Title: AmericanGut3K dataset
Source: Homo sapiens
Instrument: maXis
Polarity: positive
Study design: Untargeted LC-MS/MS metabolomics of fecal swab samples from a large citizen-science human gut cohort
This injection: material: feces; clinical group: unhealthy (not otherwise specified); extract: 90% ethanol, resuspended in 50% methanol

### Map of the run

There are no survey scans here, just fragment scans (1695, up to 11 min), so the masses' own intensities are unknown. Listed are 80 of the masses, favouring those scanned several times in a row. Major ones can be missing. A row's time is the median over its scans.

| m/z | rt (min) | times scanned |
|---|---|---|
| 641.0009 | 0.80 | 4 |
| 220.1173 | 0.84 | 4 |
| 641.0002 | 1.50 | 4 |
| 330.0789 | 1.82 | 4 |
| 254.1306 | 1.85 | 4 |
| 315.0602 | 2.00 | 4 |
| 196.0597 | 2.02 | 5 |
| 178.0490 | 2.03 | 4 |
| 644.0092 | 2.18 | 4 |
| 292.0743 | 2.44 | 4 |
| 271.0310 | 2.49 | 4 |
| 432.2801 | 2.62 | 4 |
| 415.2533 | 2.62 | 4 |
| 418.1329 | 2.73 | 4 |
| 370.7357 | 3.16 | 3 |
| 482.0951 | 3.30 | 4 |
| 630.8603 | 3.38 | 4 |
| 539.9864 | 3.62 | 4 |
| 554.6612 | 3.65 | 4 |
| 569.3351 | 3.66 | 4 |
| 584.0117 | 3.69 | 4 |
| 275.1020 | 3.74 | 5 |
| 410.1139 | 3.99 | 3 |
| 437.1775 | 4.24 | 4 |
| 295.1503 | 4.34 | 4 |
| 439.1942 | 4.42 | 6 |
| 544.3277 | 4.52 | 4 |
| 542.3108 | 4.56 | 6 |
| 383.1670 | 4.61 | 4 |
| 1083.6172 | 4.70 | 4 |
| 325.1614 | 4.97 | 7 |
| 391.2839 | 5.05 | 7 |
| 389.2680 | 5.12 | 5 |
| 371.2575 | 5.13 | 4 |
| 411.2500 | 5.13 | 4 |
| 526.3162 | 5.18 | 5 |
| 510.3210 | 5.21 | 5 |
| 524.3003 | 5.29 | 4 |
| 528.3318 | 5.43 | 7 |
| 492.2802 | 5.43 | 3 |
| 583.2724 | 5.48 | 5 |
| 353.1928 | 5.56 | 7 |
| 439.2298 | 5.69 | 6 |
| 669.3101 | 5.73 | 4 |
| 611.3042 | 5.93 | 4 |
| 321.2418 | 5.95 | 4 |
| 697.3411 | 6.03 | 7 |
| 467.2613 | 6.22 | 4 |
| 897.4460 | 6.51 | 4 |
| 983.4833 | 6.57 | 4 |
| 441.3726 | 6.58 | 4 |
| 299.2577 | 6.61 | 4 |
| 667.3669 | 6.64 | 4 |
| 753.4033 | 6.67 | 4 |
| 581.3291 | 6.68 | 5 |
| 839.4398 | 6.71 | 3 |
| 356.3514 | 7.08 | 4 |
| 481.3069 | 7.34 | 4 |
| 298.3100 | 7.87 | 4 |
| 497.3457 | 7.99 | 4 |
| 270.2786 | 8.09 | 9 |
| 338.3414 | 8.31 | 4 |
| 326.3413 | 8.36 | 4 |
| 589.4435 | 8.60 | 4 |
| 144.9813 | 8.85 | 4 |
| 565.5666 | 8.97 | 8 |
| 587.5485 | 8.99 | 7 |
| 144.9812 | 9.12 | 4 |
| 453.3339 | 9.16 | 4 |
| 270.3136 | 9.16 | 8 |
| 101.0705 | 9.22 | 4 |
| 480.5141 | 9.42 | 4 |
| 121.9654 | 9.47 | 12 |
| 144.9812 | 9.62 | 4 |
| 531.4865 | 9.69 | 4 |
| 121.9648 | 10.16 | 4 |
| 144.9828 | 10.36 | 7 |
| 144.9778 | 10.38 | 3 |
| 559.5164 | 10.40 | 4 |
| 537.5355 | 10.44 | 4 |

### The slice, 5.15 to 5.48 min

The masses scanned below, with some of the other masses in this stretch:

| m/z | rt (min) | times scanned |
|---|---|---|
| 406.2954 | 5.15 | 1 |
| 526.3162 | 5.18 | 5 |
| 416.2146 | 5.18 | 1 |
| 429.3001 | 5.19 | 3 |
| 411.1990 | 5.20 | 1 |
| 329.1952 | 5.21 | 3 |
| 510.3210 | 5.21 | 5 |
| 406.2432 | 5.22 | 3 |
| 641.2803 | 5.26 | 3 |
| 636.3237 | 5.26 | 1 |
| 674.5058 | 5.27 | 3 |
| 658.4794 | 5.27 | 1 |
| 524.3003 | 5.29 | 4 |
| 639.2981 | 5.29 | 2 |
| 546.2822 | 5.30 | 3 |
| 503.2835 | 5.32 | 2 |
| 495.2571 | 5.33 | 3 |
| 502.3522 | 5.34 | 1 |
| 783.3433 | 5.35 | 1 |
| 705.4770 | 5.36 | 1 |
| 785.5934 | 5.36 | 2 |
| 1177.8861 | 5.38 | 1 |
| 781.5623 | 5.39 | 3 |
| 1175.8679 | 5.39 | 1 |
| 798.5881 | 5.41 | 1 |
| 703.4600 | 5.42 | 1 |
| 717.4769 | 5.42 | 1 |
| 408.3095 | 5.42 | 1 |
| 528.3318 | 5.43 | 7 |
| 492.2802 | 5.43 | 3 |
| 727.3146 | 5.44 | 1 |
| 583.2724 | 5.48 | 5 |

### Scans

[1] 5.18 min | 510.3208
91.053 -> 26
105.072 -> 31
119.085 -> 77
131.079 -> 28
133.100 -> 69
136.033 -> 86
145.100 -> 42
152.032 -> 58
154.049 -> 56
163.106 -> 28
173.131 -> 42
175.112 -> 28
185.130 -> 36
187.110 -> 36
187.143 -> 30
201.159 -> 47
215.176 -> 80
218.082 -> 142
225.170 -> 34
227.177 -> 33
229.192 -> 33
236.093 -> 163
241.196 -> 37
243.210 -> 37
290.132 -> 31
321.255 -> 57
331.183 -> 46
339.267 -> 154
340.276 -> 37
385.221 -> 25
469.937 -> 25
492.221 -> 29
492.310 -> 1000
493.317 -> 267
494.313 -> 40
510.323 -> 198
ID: Ion formula probably C31H44NO5+.
Peaks: 510.323 C31H44NO5+ (precursor); 493.317 C31H43NO4+•; 492.310 C31H42NO4+ (H2O lost); 339.267 C24H35O+; 321.255 C24H33+; 173.131 C13H17+; 154.049 C7H8NO3+; 145.100 C11H13+; 133.100 C10H13+; 119.085 C9H11+

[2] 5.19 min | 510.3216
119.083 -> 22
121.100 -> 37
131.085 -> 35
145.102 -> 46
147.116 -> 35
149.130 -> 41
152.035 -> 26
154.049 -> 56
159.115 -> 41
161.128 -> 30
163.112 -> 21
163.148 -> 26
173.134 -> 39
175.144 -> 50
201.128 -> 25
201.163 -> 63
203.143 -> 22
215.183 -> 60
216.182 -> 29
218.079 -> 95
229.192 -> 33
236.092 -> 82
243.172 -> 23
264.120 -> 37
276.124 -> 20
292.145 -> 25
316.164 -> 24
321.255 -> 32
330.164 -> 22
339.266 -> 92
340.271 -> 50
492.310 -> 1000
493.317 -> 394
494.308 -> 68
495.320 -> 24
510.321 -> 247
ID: Ion formula probably C31H44NO5+.
Peaks: 510.321 C31H44NO5+ (precursor); 493.317 C31H43NO4+•; 492.310 C31H42NO4+ (H2O lost); 339.266 C24H35O+; 236.092 C12H14NO4+; 218.079 C12H12NO3+; 201.163 C15H21+; 154.049 C7H8NO3+; 145.102 C11H13+

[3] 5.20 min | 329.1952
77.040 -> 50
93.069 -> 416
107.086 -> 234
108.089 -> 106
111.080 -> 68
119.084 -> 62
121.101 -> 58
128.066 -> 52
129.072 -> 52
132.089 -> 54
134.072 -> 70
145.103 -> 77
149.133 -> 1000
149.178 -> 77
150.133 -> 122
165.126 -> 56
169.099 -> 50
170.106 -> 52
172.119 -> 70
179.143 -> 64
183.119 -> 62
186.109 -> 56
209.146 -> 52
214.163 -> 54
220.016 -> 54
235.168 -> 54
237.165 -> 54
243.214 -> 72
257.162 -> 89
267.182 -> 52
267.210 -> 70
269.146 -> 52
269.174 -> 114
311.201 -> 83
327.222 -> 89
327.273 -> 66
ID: Ion formula probably C17H29O6+.
Peaks: 269.174 C15H25O4+ (C2H4O2 lost); 235.168 C15H23O2+ (C2H6O4 lost); 179.143 C12H19O+; 165.126 C11H17O+; 149.133 C11H17+; 121.101 C9H13+; 119.084 C9H11+; 111.080 C7H11O+; 107.086 C8H11+; 93.069 C7H9+

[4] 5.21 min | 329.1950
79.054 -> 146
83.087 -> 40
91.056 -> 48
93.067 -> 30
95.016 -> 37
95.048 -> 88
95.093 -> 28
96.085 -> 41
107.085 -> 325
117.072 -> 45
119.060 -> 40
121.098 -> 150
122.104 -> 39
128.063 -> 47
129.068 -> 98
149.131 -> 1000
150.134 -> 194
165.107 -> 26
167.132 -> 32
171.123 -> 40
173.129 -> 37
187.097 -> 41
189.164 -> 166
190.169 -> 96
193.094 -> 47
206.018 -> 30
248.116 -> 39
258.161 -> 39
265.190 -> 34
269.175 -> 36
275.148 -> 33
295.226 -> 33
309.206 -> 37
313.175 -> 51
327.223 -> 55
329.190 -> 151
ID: Ion C17H29O6+, likely [M+H]+ of C17H28O6; structure open. This scan alone may not settle the call.
Peaks: 189.164 C14H21+; 149.131 C11H17+; 107.085 C8H11+; 95.048 C6H7O+; 79.054 C6H7+

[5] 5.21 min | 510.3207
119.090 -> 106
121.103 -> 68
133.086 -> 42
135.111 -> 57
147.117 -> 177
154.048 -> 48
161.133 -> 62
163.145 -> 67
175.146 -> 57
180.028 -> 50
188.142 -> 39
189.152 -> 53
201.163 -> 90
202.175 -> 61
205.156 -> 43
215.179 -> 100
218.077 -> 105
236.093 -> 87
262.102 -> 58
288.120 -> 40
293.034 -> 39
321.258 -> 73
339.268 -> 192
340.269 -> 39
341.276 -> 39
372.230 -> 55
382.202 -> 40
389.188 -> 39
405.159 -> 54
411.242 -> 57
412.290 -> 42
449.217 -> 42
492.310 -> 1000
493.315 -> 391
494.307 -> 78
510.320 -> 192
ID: Ion formula probably C31H44NO5+.
Peaks: 510.320 C31H44NO5+ (precursor); 492.310 C31H42NO4+ (H2O lost); 339.268 C24H35O+; 321.258 C24H33+; 215.179 C16H23+; 201.163 C15H21+; 180.028 C8H6NO4+; 161.133 C12H17+; 147.117 C11H15+

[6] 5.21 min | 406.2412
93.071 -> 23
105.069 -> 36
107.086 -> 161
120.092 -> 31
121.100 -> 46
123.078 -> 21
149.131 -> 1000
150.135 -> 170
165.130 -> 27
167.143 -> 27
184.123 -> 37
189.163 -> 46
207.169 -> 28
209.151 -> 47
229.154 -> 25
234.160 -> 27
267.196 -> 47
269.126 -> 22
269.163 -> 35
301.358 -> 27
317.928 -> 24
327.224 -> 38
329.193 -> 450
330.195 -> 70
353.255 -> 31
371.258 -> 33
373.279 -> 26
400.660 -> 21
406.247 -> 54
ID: Ion formula probably C19H36NO8+. This scan alone may not settle the call.
Peaks: 267.196 C16H27O3+; 189.163 C14H21+; 149.131 C11H17+; 121.100 C9H13+; 107.086 C8H11+

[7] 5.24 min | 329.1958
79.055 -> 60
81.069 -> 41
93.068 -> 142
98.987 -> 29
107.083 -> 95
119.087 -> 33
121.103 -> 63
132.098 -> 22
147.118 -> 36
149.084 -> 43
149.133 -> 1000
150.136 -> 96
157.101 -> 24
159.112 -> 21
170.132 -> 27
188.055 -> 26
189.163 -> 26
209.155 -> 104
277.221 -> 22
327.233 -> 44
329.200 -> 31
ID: Ion C17H29O6+, likely [M+H]+ of C17H28O6; structure open. This scan alone may not settle the call.
Peaks: 149.133 C11H17+; 81.069 C6H9+

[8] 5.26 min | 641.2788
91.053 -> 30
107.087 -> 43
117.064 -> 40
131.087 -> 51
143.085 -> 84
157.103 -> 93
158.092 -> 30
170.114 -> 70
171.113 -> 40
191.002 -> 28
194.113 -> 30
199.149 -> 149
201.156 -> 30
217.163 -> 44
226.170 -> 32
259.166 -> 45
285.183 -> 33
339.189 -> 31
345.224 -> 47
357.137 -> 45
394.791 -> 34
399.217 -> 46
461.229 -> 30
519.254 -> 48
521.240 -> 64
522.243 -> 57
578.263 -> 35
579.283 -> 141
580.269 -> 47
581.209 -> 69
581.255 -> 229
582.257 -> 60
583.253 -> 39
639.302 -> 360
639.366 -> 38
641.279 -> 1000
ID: Mass differences fit C2H4O2 to 581.255. Low-mass fragments fit 158.092 C6H12N3O2+, 143.085 C11H11+, 91.053 C7H7+. No confident formula. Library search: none.

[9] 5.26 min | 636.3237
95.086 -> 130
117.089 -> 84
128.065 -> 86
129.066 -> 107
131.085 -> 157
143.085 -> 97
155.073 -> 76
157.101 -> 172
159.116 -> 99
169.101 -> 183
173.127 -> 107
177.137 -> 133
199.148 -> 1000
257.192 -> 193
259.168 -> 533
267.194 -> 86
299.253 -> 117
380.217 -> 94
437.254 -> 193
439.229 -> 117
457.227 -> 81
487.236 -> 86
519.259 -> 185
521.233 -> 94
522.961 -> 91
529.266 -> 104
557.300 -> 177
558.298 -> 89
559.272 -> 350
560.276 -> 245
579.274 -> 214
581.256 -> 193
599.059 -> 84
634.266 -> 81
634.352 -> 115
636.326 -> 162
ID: Low-mass fragments fit 169.101 C13H13+, 159.116 C12H15+, 143.085 C11H11+, 131.085 C10H11+, 129.066 C5H9N2O2+. No confident formula. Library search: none.

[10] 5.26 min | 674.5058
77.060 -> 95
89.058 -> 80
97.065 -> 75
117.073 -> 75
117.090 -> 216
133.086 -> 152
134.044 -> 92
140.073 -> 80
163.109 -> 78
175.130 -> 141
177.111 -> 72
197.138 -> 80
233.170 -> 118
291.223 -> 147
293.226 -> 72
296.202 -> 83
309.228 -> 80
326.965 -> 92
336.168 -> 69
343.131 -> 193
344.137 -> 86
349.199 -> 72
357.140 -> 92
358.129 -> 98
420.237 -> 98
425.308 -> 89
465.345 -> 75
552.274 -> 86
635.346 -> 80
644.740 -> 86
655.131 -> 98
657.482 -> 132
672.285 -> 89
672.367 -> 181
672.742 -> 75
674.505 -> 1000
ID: Composition C33H72NO12+; not identified further. This scan alone may not settle the call.

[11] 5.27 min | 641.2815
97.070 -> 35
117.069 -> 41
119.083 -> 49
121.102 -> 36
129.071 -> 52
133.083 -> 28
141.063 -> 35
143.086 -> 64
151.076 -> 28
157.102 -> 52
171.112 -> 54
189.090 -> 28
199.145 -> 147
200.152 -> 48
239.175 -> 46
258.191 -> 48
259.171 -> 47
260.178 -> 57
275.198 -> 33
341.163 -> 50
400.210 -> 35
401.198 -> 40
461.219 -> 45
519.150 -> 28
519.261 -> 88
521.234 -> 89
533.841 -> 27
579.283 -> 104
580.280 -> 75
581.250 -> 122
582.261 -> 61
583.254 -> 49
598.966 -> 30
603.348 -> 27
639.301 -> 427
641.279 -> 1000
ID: Mass differences fit C6H12O6 to 461.219. Low-mass fragments fit 143.086 C11H11+, 117.069 C9H9+. No confident formula. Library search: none.

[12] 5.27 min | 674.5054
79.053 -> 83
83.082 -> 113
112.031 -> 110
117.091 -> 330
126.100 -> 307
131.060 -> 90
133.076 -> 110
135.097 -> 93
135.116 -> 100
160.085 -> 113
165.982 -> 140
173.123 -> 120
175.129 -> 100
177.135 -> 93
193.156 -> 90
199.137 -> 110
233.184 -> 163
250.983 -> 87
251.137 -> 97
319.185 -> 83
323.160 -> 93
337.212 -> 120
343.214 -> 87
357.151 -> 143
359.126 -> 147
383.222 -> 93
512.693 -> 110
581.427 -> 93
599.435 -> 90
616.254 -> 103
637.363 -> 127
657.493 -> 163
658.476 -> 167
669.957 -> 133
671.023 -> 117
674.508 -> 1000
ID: Low-mass fragments fit 135.116 C10H15+, 117.091 C6H13O2+, 79.053 C6H7+. No confident formula. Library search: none.

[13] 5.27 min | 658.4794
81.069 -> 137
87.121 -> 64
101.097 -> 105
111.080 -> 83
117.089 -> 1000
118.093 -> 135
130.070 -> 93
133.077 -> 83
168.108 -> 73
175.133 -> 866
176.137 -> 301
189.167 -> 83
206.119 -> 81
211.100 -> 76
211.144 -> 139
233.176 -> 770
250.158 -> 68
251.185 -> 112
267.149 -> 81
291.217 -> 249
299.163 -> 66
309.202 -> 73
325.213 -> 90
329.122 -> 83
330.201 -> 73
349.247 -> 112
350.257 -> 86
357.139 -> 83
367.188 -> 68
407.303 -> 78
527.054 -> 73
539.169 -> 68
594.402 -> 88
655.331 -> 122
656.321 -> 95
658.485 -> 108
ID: Low-mass fragments fit 111.080 C7H11O+, 81.069 C6H9+. No confident formula. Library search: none.

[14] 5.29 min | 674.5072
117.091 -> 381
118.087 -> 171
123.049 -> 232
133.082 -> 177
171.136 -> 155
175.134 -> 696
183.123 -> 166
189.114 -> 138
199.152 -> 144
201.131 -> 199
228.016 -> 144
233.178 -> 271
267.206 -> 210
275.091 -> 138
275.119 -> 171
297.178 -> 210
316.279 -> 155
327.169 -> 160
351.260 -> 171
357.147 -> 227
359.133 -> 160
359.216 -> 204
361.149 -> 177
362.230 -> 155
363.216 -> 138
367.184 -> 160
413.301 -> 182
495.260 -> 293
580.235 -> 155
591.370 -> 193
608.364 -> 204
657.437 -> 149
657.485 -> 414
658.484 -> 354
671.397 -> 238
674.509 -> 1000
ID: Low-mass fragments fit 117.091 C6H13O2+. No confident formula. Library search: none.

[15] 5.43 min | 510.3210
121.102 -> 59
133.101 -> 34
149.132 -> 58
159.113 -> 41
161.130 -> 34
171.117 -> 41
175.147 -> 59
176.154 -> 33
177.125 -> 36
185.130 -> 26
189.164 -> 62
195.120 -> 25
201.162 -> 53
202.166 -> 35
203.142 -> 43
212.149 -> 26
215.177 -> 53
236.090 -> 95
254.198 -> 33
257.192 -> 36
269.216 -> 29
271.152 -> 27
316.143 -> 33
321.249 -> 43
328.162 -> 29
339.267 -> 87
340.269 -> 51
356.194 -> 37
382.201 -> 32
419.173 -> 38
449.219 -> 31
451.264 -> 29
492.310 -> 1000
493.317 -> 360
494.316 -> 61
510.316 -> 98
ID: Ion formula probably C31H44NO5+.
Peaks: 510.316 C31H44NO5+ (precursor); 493.317 C31H43NO4+•; 492.310 C31H42NO4+ (H2O lost); 339.267 C24H35O+; 236.090 C12H14NO4+; 203.142 C14H19O+; 201.162 C15H21+; 175.147 C13H19+; 171.117 C13H15+; 149.132 C11H17+; 121.102 C9H13+

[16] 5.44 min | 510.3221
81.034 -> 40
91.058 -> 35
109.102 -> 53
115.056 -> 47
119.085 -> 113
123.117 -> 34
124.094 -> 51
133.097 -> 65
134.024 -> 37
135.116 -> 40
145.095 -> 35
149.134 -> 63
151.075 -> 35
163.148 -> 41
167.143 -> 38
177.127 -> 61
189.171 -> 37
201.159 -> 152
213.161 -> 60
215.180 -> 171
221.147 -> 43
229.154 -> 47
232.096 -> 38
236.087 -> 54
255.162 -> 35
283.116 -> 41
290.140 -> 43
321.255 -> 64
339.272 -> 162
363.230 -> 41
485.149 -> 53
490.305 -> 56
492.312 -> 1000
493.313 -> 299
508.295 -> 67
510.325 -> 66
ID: Ion formula probably C31H44NO5+. This scan alone may not settle the call.

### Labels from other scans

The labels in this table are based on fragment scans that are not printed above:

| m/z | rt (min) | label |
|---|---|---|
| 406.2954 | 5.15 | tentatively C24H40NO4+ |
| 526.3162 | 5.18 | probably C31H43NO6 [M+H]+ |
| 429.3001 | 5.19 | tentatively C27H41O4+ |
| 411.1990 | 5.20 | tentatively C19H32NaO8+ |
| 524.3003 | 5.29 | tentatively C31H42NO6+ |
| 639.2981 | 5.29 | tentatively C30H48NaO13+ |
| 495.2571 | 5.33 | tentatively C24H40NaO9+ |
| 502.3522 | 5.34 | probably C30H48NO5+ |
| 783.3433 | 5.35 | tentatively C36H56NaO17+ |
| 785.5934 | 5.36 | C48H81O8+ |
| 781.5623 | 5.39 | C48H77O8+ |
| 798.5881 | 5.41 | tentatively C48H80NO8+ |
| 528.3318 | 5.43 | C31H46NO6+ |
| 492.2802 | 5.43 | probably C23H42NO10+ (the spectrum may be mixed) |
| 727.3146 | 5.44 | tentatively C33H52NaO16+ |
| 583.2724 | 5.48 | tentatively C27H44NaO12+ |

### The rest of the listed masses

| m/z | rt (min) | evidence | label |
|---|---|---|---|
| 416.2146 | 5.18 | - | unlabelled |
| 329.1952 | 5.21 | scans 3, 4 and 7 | probably C17H28O6 [M+H]+ |
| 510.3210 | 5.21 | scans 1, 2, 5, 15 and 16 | tentatively C31H44NO5+ |
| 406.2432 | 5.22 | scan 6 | tentatively C19H36NO8+ |
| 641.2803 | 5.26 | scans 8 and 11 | unlabelled |
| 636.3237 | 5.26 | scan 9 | unlabelled |
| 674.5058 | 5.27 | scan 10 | probably C33H72NO12+ |
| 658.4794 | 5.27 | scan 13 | unlabelled |
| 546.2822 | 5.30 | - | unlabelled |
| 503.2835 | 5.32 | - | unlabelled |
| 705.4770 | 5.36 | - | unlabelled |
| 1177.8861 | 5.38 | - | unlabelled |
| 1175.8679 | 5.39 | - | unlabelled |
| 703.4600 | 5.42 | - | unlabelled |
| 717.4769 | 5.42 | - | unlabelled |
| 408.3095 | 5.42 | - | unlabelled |